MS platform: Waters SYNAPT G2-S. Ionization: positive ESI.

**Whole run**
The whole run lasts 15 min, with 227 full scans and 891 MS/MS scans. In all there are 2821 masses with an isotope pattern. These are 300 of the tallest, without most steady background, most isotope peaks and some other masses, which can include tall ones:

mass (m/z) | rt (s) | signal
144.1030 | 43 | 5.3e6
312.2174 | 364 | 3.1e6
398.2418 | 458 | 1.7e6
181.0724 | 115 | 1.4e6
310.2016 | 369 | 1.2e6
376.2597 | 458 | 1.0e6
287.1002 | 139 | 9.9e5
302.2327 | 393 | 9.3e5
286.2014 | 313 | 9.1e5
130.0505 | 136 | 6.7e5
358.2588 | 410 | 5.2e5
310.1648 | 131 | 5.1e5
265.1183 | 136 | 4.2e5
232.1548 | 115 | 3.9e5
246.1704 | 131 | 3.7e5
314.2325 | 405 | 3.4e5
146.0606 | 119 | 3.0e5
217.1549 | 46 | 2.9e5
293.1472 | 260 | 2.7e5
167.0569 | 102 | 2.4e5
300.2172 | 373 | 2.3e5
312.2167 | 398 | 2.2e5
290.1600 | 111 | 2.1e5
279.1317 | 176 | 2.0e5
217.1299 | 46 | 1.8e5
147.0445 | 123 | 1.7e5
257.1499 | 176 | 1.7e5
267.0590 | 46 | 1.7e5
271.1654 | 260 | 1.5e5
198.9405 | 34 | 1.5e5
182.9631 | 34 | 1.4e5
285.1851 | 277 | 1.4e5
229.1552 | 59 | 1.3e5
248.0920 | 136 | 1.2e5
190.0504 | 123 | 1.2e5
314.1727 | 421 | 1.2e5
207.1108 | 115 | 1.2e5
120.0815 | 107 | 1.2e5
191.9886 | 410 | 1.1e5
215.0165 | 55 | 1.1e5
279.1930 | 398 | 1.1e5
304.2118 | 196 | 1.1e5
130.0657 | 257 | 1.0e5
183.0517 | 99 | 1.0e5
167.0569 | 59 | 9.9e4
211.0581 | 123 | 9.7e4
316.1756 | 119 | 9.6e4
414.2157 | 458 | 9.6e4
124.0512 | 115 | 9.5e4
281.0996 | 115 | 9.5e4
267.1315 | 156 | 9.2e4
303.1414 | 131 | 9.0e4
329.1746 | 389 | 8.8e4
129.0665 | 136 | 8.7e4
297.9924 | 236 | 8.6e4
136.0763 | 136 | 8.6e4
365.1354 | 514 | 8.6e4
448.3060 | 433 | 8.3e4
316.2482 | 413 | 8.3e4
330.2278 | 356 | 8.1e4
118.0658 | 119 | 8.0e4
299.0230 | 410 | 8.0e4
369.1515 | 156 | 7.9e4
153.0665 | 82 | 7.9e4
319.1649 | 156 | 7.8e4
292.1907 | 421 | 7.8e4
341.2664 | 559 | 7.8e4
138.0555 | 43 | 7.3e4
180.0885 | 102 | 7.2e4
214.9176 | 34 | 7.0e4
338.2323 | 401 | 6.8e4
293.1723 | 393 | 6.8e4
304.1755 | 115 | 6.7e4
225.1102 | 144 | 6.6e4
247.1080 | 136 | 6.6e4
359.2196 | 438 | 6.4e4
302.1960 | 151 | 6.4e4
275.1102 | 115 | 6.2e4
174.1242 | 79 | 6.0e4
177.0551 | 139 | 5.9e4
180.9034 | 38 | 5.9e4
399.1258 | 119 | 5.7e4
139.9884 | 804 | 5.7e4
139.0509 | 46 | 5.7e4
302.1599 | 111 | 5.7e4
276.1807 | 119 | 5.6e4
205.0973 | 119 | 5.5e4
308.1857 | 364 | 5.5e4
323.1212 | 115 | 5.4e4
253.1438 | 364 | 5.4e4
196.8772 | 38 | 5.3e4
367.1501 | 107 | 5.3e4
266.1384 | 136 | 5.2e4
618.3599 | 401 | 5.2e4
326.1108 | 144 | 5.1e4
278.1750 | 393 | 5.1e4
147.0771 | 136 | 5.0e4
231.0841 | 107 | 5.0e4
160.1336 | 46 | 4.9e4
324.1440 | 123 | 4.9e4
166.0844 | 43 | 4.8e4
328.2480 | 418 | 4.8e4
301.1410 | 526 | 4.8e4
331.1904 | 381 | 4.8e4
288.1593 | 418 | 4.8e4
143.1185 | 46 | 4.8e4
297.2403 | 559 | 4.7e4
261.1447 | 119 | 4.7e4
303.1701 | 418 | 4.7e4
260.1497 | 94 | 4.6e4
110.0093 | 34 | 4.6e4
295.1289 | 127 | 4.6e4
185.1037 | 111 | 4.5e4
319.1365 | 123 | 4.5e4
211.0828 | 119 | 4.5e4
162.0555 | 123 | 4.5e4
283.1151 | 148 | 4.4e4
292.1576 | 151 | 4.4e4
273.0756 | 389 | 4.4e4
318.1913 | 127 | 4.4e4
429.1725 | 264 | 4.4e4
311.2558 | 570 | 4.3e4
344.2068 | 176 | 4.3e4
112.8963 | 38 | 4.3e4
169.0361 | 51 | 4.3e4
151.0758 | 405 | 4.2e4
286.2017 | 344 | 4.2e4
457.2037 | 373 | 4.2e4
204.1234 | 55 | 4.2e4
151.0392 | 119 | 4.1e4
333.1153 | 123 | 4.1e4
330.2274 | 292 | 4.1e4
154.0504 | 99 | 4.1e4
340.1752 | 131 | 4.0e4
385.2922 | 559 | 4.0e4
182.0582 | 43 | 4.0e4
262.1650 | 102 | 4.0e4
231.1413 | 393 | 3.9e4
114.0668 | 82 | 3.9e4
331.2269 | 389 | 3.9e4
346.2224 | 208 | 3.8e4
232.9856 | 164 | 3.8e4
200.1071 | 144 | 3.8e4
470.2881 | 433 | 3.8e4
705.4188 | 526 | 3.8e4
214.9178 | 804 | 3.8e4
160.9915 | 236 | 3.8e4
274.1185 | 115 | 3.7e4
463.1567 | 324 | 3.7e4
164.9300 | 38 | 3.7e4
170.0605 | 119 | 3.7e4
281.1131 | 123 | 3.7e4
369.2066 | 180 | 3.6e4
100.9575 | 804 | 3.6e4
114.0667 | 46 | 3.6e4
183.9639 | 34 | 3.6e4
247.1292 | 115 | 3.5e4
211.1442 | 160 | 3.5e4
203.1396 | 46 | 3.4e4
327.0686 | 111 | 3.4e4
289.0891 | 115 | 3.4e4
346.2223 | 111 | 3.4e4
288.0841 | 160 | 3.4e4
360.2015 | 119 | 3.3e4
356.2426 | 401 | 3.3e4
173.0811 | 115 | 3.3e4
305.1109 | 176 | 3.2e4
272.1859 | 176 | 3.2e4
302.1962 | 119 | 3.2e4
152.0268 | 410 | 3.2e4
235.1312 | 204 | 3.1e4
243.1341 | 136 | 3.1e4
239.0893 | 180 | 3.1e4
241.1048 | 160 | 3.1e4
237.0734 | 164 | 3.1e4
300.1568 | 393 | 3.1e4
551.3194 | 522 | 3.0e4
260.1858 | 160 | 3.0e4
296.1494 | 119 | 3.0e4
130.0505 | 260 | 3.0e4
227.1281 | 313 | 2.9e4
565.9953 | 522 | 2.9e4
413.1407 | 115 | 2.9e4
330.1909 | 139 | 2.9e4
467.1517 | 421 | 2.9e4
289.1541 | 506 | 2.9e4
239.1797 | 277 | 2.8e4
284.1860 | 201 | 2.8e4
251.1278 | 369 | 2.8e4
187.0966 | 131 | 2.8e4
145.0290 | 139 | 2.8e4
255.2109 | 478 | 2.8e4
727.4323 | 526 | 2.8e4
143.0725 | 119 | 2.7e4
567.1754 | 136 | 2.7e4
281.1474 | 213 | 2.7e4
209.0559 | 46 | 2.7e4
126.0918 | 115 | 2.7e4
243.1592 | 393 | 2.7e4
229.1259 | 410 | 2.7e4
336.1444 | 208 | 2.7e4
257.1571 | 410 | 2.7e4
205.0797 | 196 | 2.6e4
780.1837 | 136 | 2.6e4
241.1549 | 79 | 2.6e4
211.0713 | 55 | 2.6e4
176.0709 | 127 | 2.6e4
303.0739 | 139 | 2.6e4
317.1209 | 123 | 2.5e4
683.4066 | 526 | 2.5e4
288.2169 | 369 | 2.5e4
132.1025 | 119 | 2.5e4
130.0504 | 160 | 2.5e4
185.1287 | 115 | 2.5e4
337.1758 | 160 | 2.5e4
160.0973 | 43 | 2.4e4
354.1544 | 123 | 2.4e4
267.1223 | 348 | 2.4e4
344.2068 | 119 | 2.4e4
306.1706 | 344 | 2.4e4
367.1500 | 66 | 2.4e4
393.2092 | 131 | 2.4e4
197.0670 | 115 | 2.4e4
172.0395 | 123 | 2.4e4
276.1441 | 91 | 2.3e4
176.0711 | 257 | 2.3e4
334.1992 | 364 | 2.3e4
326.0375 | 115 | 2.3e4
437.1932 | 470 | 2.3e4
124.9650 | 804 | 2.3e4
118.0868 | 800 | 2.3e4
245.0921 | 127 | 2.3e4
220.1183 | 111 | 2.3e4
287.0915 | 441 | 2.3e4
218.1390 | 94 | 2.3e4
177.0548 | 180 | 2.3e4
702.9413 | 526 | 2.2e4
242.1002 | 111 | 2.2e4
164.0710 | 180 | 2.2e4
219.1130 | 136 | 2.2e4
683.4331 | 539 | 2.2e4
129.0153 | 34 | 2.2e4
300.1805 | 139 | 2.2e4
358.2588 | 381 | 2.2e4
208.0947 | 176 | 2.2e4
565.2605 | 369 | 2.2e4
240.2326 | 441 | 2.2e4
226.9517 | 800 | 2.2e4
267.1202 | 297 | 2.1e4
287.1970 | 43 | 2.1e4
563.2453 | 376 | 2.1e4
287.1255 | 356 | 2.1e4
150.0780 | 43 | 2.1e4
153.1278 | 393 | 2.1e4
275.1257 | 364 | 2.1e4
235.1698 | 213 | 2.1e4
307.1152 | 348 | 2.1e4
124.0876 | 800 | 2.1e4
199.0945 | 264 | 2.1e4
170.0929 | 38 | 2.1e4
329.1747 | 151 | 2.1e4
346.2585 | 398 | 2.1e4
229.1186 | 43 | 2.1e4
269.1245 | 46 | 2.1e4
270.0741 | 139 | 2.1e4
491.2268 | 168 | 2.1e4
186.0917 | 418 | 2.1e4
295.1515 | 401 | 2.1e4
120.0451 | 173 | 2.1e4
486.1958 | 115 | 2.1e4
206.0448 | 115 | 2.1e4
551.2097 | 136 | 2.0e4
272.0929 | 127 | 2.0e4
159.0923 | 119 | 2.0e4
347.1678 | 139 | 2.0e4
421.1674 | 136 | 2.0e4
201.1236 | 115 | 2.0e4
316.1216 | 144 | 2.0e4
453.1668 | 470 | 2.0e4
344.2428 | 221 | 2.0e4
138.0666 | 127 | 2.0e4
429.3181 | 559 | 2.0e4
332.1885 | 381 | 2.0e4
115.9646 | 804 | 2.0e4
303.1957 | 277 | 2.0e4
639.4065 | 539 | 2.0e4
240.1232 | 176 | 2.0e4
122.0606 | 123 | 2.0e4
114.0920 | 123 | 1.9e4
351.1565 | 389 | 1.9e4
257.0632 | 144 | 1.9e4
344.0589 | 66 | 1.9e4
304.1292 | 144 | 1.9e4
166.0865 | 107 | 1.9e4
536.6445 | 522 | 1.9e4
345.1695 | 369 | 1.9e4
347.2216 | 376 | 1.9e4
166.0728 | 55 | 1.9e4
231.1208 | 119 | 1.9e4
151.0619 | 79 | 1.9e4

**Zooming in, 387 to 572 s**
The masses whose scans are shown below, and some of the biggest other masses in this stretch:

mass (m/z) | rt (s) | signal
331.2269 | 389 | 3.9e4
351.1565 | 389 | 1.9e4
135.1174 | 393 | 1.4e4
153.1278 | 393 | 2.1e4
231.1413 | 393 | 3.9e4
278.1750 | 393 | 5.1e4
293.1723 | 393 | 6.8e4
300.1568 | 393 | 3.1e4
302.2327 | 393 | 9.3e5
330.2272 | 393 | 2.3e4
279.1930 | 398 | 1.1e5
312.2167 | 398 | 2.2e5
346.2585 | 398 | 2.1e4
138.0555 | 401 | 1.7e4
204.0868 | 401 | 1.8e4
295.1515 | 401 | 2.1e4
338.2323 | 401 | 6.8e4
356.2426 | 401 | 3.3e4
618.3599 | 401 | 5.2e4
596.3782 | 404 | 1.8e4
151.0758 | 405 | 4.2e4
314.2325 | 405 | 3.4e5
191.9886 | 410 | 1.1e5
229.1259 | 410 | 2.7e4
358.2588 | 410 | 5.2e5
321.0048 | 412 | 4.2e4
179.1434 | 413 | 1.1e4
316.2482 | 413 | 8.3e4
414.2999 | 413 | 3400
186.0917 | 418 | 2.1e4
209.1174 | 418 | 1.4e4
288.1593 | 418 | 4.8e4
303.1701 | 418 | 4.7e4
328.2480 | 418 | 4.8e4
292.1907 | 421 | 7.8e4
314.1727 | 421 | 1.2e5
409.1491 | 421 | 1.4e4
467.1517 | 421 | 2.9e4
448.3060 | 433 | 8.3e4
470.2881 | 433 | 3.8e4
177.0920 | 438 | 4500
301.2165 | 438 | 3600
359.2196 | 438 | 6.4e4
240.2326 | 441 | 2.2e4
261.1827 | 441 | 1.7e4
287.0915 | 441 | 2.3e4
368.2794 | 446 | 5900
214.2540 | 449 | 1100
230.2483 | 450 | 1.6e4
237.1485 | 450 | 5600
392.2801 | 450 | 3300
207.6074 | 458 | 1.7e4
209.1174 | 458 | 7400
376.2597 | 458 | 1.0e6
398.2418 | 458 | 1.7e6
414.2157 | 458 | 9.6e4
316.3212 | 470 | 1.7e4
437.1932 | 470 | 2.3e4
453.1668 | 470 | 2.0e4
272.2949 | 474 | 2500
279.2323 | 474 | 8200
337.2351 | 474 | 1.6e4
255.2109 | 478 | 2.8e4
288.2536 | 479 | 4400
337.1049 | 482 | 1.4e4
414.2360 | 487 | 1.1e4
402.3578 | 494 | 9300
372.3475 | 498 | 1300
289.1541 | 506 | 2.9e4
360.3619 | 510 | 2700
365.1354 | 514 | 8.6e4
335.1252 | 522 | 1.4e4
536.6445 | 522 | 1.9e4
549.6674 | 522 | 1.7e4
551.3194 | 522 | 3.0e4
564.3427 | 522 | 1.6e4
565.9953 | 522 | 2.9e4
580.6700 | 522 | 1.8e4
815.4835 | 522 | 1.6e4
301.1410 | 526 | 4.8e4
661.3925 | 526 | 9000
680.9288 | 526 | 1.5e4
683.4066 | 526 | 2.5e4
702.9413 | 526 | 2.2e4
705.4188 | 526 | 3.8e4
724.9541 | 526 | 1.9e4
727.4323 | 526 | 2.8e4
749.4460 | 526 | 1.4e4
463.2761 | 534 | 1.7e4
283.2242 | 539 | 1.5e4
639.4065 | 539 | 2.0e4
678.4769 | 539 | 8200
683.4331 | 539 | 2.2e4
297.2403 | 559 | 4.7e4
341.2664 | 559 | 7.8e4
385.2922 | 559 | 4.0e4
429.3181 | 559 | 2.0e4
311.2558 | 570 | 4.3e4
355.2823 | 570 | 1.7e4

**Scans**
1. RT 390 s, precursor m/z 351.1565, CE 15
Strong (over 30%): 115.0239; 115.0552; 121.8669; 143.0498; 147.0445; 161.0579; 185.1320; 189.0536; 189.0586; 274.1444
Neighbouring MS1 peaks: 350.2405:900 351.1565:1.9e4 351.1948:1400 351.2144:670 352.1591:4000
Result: Composition C20H24NaO4+; not identified further. Another ion of the same compound would help confirm this.
Peak assignments: 115.0552 = C9H7+; 143.0498 = C10H7O+; 147.0445 = C9H7O2+; 161.0579 = C8H10NaO2+; 185.1320 = C14H17+

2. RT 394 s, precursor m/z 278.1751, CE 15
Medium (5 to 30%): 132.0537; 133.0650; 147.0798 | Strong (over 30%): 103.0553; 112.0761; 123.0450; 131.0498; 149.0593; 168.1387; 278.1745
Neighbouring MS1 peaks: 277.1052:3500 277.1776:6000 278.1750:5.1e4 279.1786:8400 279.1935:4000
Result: Ion C16H24NO3+, likely [M+H]+ of C16H23NO3; structure open.
Possible structures for C16H23NO3 [M+H]+ (probability): O=C(CCCCc1ccc(O)c(O)c1)N1CCCCC1 (26%); other (74%)
Peak assignments: 103.0553 = C8H7+; 112.0761 = C6H10NO+; 123.0450 = C7H7O2+; 131.0498 = C9H7O+; 133.0650 = C9H9O+; 147.0798 = C10H11O+; 149.0593 = C9H9O2+; 168.1387 = C10H18NO+; 278.1745 = precursor

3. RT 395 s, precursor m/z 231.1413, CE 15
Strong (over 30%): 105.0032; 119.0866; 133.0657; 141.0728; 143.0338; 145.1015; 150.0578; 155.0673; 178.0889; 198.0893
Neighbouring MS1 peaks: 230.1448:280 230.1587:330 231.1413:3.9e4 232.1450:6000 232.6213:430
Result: Unassigned.

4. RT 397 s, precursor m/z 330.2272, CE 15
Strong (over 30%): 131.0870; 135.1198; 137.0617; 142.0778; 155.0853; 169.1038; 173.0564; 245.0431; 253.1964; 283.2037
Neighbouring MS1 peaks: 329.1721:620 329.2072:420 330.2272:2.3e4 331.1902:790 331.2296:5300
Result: Ion formula probably C17H32NO5+. Another ion of the same compound would help confirm this. Some main peaks are unassigned, so the spectrum may be mixed.

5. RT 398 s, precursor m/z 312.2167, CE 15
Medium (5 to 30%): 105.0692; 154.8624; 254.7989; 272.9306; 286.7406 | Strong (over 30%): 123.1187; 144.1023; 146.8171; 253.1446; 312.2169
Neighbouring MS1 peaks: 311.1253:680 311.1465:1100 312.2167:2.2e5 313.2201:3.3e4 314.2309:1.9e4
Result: Ion formula probably C17H30NO4+. Some main peaks are unassigned, so the spectrum may be mixed.

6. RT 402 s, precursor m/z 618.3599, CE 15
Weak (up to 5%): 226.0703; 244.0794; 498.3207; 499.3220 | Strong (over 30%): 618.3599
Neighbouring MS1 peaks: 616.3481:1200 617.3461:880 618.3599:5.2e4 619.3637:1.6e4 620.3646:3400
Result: Tentatively CC(=O)NC1C(OC2CCC3(C)C(C2)CC(O)C2C3CCC3(C)C(C(C)CCC(=O)O)CCC23)OC(CO)C(O)C1O or a related isomer (C32H53NO9, [M+Na]+). Class: Steroids and steroid derivatives.
Possible structures for C32H53NO9 [M+Na]+ (probability): CC(=O)NC1C(OC2CCC3(C)C(C2)CC(O)C2C3CCC3(C)C(C(C)CCC(=O)O)CCC23)OC(CO)C(O)C1O (12%); CC(=O)NC1C(OC2CC3C4CCC(C(C)CCC(=O)O)C4(C)CCC3C3(C)CCC(O)CC23)OC(CO)C(O)C1O (11%); CC(=O)NC1C(OC2CCC3(C)C(CCC4C3CC(O)C3(C)C(C(C)CCC(=O)O)CCC43)C2)OC(CO)C(O)C1O (9%); CC(=O)NC1C(OC2CC3CC(O)CCC3(C)C3CCC4(C)C(C(C)CCC(=O)O)CCC4C23)OC(CO)C(O)C1O (6%); CC(=O)NC1C(OC2CCC3(C)C(C2)C(O)CC2C4CCC(C(C)CCC(=O)O)C4(C)CCC23)OC(CO)C(O)C1O (5%); other (57%)
Peak assignments: 244.0794 = C8H15NNaO6+; 499.3220 = C25H48NaO8+; 618.3599 = precursor

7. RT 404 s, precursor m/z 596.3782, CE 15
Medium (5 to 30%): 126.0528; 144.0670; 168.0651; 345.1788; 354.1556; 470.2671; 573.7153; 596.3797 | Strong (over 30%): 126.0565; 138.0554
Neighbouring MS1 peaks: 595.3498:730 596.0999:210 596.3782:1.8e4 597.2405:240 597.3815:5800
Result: Ion formula probably C32H54NO9+.
Possible structures for C32H53NO9 [M+H]+ (probability): CC(=O)NC1C(OC2CCC3(C)C(CCC4C3CC(O)C3(C)C(C(C)CCC(=O)O)CCC43)C2)OC(CO)C(O)C1O (20%); CC(=O)NC1C(OC2CCC3(C)C(C2)CC(O)C2C3CCC3(C)C(C(C)CCC(=O)O)CCC23)OC(CO)C(O)C1O (14%); CC(=O)NC1C(OC2CCC3(C)C(C2)C(O)CC2C4CCC(C(C)CCC(=O)O)C4(C)CCC23)OC(CO)C(O)C1O (10%); CC(=O)NC1C(OC2CC3C4CCC(C(C)CCC(=O)O)C4(C)CCC3C3(C)CCC(O)CC23)OC(CO)C(O)C1O (7%); CC(=O)NC1C(OC2CC3CC(O)CCC3(C)C3CCC4(C)C(C(C)CCC(=O)O)CCC4C23)OC(CO)C(O)C1O (4%); other (45%)
Peak assignments: 126.0565 = C6H8NO2+; 138.0554 = C7H8NO2+; 144.0670 = C6H10NO3+; 168.0651 = C8H10NO3+; 354.1556 = C17H24NO7+; 596.3797 = precursor

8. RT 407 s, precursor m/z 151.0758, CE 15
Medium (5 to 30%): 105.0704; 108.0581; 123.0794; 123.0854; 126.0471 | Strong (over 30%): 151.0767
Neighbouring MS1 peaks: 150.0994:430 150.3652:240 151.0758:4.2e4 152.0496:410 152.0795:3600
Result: Composition C9H11O2+; not identified further.
Possible structures for C9H10O2 [M+H]+ (probability): 2-(2-methylpropylidene)cyclopent-4-ene-1,3-dione, CC(C)C=C1C(=O)C=CC1=O (28%); CC1=CC(=O)C(C)=C(C)C1=O (4%); other (68%)
Peak assignments: 105.0704 = C8H9+ (CH2O2 lost); 123.0794 = C8H11O+ (CO lost); 151.0767 = precursor

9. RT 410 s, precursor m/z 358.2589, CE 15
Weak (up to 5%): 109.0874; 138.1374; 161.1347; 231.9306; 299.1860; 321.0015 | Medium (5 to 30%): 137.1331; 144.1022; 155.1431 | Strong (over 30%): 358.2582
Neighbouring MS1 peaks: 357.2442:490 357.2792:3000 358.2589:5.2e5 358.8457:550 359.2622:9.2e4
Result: Ion C19H36NO5+, likely [M+H]+ of C19H35NO5; structure open.
Peak assignments: 137.1331 = C10H17+; 144.1022 = C7H14NO2+; 155.1431 = C10H19O+; 299.1860 = C16H27O5+ (C3H9N lost); 358.2582 = precursor

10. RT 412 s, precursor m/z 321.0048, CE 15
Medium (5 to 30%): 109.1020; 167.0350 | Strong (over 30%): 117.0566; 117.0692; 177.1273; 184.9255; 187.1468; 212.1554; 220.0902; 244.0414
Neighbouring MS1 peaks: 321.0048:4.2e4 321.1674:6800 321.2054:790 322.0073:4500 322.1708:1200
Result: Fragments with one fitting formula: 109.1020 C8H13+.

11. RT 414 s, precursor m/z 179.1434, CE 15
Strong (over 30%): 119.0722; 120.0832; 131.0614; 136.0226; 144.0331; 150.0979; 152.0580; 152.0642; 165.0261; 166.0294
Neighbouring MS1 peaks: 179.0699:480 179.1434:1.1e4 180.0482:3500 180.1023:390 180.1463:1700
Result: Ion formula probably C12H19O+. Another ion of the same compound would help confirm this. Some main peaks are unassigned, so the spectrum may be mixed.

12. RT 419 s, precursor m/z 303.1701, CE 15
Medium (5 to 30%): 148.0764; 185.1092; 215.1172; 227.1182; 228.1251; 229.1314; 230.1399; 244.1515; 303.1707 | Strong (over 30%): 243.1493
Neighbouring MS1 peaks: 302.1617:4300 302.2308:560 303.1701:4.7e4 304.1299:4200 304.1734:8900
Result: Tentatively CCC1=C(C)C(=O)NC1=Cc1[nH]c(C)c(CCC(=O)O)c1C or a related isomer (C17H22N2O3, [M+H]+). Class: Tetrapyrroles and derivatives.
Possible structures for C17H22N2O3 [M+H]+ (probability): CCC1=C(C)C(=O)NC1=Cc1[nH]c(C)c(CCC(=O)O)c1C (20%); CCC1=C(CC)C(=Cc2[nH]cc(CCC(=O)O)c2C)NC1=O (4%); CCC1=C(C)C(=O)NC1=Cc1cc(C)c(CCCC(=O)O)[nH]1 (3%); other (73%)
Peak assignments: 148.0764 = C9H10NO+; 215.1172 = C13H15N2O+ (C4H8O2 lost); 227.1182 = C14H15N2O+ (C3H8O2 lost); 243.1493 = C15H19N2O+ (C2H4O2 lost); 303.1707 = precursor

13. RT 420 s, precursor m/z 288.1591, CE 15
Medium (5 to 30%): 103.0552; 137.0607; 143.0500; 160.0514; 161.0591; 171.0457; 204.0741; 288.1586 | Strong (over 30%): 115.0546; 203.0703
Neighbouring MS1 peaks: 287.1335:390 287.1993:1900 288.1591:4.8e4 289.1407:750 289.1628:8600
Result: Composition C17H22NO3+; not identified further. Class: Phenols.
Peak assignments: 103.0552 = C8H7+; 115.0546 = C9H7+; 137.0607 = C8H9O2+; 143.0500 = C10H7O+; 161.0591 = C10H9O2+; 171.0457 = C11H7O2+; 203.0703 = C12H11O3+ (C5H11N lost); 288.1586 = precursor

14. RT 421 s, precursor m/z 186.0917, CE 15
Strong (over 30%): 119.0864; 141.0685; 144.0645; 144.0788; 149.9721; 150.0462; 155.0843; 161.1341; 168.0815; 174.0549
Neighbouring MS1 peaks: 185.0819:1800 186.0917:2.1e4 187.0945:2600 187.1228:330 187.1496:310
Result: Composition C12H12NO+; not identified further. A better scan would help confirm this. Some main peaks are unassigned, so the spectrum may be mixed.

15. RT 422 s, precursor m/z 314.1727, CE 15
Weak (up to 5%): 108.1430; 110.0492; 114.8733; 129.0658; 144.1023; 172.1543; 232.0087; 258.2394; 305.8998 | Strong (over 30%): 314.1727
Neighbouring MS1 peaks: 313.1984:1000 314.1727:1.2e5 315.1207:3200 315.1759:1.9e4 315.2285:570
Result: Composition C17H25NNaO3+; not identified further. Another ion of the same compound would help confirm this.

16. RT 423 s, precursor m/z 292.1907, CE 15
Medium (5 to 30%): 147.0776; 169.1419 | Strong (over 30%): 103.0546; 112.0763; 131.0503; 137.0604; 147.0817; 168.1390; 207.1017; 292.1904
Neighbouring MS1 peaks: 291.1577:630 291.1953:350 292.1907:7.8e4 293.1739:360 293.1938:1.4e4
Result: Ion C17H26NO3+, likely [M+H]+ of C17H25NO3; structure open.
Possible structures for C17H25NO3 [M+H]+ (probability): COc1cc(CCCCC(=O)N2CCCCC2)ccc1O (in silico) (16%); other (84%)
Peak assignments: 103.0546 = C8H7+; 112.0763 = C6H10NO+; 131.0503 = C9H7O+; 137.0604 = C8H9O2+; 147.0817 = C10H11O+; 168.1390 = C10H18NO+; 207.1017 = C12H15O3+ (C5H11N lost); 292.1904 = precursor

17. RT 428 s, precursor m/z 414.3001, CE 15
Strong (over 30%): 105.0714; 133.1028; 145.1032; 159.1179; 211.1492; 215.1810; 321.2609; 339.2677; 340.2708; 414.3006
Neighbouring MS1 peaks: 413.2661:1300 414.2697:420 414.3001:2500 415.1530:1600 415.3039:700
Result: Composition C26H40NO3+; not identified further.

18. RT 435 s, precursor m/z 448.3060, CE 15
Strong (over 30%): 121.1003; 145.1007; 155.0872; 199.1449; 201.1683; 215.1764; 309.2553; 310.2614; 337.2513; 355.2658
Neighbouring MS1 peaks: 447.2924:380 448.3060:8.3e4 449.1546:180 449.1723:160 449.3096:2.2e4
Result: Ion formula probably C26H42NO5+.

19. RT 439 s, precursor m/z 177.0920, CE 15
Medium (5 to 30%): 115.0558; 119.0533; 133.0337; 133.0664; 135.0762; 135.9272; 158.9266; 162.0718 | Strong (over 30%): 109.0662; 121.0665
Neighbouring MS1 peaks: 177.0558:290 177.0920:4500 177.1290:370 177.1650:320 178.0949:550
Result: Fragments with one fitting formula: 109.0662 C7H9O+.

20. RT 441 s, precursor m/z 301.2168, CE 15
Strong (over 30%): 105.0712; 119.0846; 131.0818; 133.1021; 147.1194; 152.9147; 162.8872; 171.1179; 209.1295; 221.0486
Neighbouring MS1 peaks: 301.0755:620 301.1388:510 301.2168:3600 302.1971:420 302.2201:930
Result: Ion formula probably C20H29O2+. Some main peaks are unassigned, so the spectrum may be mixed. The spectrum may be mixed.

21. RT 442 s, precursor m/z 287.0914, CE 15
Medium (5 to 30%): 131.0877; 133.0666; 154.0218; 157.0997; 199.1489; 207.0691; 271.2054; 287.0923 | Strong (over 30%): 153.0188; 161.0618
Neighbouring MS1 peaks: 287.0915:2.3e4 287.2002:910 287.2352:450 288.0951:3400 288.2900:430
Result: Tentatively isosakuranetin, COc1ccc(C2CC(=O)c3c(O)cc(O)cc3O2)cc1 or a related isomer (C16H14O5, [M+H]+).

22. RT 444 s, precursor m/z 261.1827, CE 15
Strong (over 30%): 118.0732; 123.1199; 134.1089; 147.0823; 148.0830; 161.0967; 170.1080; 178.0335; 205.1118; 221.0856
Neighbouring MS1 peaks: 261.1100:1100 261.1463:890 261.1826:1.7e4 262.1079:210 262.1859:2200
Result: Ion formula probably C17H25O2+. Possibly formed in the source. Some main peaks are unassigned, so the spectrum may be mixed.

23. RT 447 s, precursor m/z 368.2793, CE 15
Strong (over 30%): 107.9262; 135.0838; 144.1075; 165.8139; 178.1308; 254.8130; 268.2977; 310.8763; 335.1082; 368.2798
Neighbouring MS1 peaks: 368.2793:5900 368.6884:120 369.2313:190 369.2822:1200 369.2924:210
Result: Ion formula probably C21H38NO4+. A better scan would help confirm this. Some main peaks are unassigned, so the spectrum may be mixed.

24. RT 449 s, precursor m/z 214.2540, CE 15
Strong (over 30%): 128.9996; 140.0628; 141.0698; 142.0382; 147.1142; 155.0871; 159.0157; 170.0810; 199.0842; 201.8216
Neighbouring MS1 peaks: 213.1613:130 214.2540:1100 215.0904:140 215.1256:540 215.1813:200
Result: Ion formula probably C14H32N+. A better scan would help confirm this. Some main peaks are unassigned, so the spectrum may be mixed. The spectrum may be mixed.

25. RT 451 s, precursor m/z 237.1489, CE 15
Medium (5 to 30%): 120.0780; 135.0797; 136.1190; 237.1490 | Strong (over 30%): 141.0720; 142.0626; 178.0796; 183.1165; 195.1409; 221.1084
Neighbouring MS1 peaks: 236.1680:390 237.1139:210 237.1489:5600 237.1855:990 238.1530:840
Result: Composition C14H21O3+; not identified further. A better scan would help confirm this. Some main peaks are unassigned, so the spectrum may be mixed.

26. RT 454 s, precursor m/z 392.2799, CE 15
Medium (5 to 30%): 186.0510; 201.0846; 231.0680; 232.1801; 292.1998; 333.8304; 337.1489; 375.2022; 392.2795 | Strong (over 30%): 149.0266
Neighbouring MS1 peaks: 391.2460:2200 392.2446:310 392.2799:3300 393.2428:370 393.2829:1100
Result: Ion formula probably C23H38NO4+. A better scan would help confirm this.

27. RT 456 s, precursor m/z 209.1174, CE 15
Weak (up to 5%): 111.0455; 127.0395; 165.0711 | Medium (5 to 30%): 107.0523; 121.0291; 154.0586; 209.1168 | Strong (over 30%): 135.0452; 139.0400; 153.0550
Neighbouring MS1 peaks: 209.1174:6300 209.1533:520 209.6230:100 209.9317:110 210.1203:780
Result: Ion C12H17O3+, likely [M+H]+ of C12H16O3; structure open.
Peak assignments: 111.0455 = C6H7O2+ (C6H10O lost); 121.0291 = C7H5O2+ (C5H12O lost); 127.0395 = C6H7O3+ (C6H10 lost); 135.0452 = C8H7O2+ (C4H10O lost); 139.0400 = C7H7O3+ (C5H10 lost); 153.0550 = C8H9O3+ (C4H8 lost); 209.1168 = precursor

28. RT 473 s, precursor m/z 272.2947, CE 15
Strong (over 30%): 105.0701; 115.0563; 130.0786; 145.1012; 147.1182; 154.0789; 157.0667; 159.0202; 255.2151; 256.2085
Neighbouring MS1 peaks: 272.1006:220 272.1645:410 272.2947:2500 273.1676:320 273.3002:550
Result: Unknown.

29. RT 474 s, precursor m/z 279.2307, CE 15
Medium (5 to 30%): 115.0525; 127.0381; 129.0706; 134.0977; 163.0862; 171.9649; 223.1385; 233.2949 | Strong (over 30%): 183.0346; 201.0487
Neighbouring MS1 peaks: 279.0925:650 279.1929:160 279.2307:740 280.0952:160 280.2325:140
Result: No confident match or formula. The spectrum may be mixed.

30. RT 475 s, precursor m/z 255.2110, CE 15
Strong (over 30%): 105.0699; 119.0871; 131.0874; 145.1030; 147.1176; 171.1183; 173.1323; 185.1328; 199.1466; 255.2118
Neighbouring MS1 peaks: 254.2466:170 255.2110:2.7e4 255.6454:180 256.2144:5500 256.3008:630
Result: Ion formula probably C19H27+. Another ion of the same compound would help confirm this. Some main peaks are unassigned, so the spectrum may be mixed.

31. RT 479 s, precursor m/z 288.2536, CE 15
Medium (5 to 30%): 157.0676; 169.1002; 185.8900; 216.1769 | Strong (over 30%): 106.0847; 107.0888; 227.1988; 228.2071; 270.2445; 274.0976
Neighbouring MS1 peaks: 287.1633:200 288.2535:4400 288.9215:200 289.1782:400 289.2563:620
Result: Tentatively Lauryl diethanolamide, CCCCCCCCCCCC(=O)N(CCO)CCO or a related isomer (C16H33NO3, [M+H]+). Some main peaks are unassigned, so the spectrum may be mixed.

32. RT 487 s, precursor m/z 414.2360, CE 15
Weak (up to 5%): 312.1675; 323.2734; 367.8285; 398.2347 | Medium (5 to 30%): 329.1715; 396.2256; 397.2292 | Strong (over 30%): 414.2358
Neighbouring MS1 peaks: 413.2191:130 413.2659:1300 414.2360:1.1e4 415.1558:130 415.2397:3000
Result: Formula only (level 4): C24H29F2N3O, [M+H]+.
Peak assignments: 329.1715 = C21H23F2O+ (C3H7N3 lost); 396.2256 = C24H28F2N3+ (H2O lost); 414.2358 = precursor

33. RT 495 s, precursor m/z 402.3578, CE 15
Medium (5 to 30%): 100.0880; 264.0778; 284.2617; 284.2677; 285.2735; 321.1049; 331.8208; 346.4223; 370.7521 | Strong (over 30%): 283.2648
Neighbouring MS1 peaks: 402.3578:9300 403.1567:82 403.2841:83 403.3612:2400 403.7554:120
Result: Ion formula probably C23H48NO4+.
Peak assignments: 283.2648 = C18H35O2+

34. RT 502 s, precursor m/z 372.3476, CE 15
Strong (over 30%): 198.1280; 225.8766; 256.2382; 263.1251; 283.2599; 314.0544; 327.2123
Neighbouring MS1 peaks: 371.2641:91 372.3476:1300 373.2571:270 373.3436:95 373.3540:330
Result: Ion formula probably C22H46NO3+. A better scan would help confirm this. Some main peaks are unassigned, so the spectrum may be mixed.

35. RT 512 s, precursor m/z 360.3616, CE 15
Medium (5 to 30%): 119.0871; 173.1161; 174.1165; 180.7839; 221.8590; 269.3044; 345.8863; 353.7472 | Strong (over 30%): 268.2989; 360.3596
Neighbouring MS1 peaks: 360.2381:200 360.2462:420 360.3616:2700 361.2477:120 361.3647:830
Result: Tentatively Cetalkonium, CCCCCCCCCCCCCCCC[N+](C)(C)Cc1ccccc1 or a related isomer (C25H46N, [M]+). Some main peaks are unassigned, so the spectrum may be mixed.

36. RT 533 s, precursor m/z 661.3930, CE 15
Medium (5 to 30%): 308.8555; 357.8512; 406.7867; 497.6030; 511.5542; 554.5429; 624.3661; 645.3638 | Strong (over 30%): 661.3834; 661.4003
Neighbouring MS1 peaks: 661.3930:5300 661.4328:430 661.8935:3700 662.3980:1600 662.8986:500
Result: Reads as multiply charged ion. Another ion of the same compound would help confirm this. The spectrum may be mixed.

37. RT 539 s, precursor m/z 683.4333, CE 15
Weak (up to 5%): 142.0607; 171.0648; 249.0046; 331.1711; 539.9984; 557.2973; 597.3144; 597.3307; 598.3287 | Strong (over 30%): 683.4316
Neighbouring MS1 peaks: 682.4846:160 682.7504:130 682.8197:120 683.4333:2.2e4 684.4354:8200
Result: Ion formula probably C37H63O11+. A better scan would help confirm this.

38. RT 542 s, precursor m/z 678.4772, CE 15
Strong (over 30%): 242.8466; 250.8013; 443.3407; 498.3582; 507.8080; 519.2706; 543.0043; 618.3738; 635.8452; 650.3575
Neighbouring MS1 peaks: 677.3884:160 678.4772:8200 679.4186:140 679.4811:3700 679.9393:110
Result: Composition C35H68NO11+; not identified further. A better scan would help confirm this. Some main peaks are unassigned, so the spectrum may be mixed.

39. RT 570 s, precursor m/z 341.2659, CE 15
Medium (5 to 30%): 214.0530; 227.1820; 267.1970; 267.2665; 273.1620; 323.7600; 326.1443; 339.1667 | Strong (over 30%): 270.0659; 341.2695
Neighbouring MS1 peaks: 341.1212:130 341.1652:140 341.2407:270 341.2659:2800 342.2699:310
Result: Mass differences fit C2H2O3 to 267.2665.

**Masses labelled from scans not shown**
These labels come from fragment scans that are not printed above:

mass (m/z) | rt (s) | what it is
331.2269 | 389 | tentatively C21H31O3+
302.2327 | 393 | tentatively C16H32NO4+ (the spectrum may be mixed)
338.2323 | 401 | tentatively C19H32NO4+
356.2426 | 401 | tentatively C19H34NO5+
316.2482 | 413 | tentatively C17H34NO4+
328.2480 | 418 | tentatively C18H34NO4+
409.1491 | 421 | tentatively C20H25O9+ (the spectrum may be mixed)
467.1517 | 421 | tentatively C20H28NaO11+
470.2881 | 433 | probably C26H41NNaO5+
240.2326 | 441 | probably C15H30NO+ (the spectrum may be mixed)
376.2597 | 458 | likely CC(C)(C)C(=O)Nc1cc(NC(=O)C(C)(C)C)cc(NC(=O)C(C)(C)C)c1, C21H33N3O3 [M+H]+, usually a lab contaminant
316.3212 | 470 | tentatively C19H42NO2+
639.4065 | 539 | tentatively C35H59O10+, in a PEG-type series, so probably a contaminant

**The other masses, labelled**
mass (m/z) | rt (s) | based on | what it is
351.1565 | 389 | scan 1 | probably C20H24NaO4+
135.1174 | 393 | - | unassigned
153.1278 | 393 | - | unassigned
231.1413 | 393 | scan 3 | unassigned
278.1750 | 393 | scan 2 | probably C16H23NO3 [M+H]+
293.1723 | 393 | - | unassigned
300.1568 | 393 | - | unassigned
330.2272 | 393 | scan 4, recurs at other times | tentatively C17H32NO5+ (the spectrum may be mixed) (perhaps background, or a peak's tail)
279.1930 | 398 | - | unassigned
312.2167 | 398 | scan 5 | tentatively C17H30NO4+ (the spectrum may be mixed)
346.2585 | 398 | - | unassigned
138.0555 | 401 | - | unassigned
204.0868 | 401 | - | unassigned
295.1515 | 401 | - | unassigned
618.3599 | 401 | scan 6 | tentatively CC(=O)NC1C(OC2CCC3(C)C(C2)CC(O)C2C3CCC3(C)C(C(C)CCC(=O)O)CCC23)OC(CO)C(O)C1O or an isomer, C32H53NO9 [M+Na]+
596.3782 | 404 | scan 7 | tentatively C32H54NO9+
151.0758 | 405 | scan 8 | C9H11O2+
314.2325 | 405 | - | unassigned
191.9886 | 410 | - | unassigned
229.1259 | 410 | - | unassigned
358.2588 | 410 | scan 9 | probably C19H35NO5 [M+H]+
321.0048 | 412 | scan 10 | unassigned
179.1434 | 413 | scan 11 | tentatively C12H19O+ (the spectrum may be mixed)
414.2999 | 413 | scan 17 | probably C26H40NO3+
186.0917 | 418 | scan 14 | probably C12H12NO+ (the spectrum may be mixed)
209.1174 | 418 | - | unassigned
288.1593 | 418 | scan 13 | C17H22NO3+
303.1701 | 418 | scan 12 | tentatively CCC1=C(C)C(=O)NC1=Cc1[nH]c(C)c(CCC(=O)O)c1C or an isomer, C17H22N2O3 [M+H]+
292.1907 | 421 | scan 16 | probably C17H25NO3 [M+H]+
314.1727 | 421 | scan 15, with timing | probably [M+Na]+ of the molecule that gives 292.1907 (C17H25NO3)
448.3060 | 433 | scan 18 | tentatively C26H42NO5+
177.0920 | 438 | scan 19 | unassigned
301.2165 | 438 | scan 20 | tentatively C20H29O2+ (the spectrum may be mixed)
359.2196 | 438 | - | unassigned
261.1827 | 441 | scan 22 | tentatively C17H25O2+ (the spectrum may be mixed)
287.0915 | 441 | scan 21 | tentatively isosakuranetin or an isomer, C16H14O5 [M+H]+
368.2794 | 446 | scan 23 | tentatively C21H38NO4+ (the spectrum may be mixed)
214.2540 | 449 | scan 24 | tentatively C14H32N+ (the spectrum may be mixed)
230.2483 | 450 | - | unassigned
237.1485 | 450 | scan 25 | probably C14H21O3+ (the spectrum may be mixed)
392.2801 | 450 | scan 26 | tentatively C23H38NO4+
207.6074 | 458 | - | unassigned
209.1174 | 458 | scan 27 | probably C12H16O3 [M+H]+
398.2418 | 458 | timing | probably [M+Na]+ of the molecule that gives 376.2597 (C21H33N3O3), usually a lab contaminant
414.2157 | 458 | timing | probably [M+K]+ of the molecule that gives 376.2597 (C21H33N3O3), usually a lab contaminant
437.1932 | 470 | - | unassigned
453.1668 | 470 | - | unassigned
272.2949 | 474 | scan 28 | unassigned
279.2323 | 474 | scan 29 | unassigned
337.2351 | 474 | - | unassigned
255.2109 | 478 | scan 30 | tentatively C19H27+ (the spectrum may be mixed)
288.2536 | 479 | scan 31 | tentatively Lauryl diethanolamide or an isomer, C16H33NO3 [M+H]+ (the spectrum may be mixed), usually a lab contaminant
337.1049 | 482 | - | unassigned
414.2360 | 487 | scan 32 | probably C24H29F2N3O [M+H]+
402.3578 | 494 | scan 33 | tentatively C23H48NO4+
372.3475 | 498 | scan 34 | tentatively C22H46NO3+ (the spectrum may be mixed)
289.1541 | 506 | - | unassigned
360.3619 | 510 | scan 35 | tentatively Cetalkonium or an isomer, C25H46N [M]+ (the spectrum may be mixed), usually a lab contaminant
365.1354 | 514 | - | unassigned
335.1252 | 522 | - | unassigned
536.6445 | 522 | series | probably an ethoxylated polymer, one of a series 44.026 Da apart in neutral mass
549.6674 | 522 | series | probably an ethoxylated polymer, one of a series 44.026 Da apart in neutral mass
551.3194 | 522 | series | probably an ethoxylated polymer, one of a series 44.026 Da apart in neutral mass
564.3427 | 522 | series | probably an ethoxylated polymer, one of a series 44.026 Da apart in neutral mass
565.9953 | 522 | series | probably an ethoxylated polymer, one of a series 44.026 Da apart in neutral mass
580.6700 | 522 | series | probably an ethoxylated polymer, one of a series 44.026 Da apart in neutral mass
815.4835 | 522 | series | probably an ethoxylated polymer, one of a series 44.026 Da apart in neutral mass
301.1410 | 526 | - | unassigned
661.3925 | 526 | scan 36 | probably a multiply charged ion, in a PEG-type series, so probably a contaminant
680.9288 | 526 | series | probably an ethoxylated polymer, one of a series 44.026 Da apart in neutral mass
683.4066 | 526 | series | probably an ethoxylated polymer, one of a series 44.026 Da apart in neutral mass
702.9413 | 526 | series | probably an ethoxylated polymer, one of a series 44.026 Da apart in neutral mass
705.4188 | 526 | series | probably an ethoxylated polymer, one of a series 44.026 Da apart in neutral mass
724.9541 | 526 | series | probably an ethoxylated polymer, one of a series 44.026 Da apart in neutral mass
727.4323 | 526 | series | probably an ethoxylated polymer, one of a series 44.026 Da apart in neutral mass
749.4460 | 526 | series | probably an ethoxylated polymer, one of a series 44.026 Da apart in neutral mass
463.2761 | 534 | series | probably an ethoxylated polymer, one of a series 44.026 Da apart in neutral mass
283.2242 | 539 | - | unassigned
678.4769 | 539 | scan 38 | probably C35H68NO11+ (the spectrum may be mixed)
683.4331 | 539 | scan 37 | tentatively C37H63O11+, in a PEG-type series, so probably a contaminant
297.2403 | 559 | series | probably an ethoxylated polymer, one of a series 44.026 Da apart in neutral mass
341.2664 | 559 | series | probably an ethoxylated polymer, one of a series 44.026 Da apart in neutral mass
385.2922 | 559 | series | probably an ethoxylated polymer, one of a series 44.026 Da apart in neutral mass
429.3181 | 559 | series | probably an ethoxylated polymer, one of a series 44.026 Da apart in neutral mass
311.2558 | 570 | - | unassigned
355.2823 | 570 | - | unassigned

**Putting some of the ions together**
- At 421 s, 2 masses probably come from one molecule, C17H25NO3: 292.1907 [M+H]+ and 314.1727 [M+Na]+.
- At 458 s, 3 masses probably come from one molecule, likely CC(C)(C)C(=O)Nc1cc(NC(=O)C(C)(C)C)cc(NC(=O)C(C)(C)C)c1 (C21H33N3O3), usually a lab contaminant: 376.2597 [M+H]+, 398.2418 [M+Na]+ and 414.2157 [M+K]+.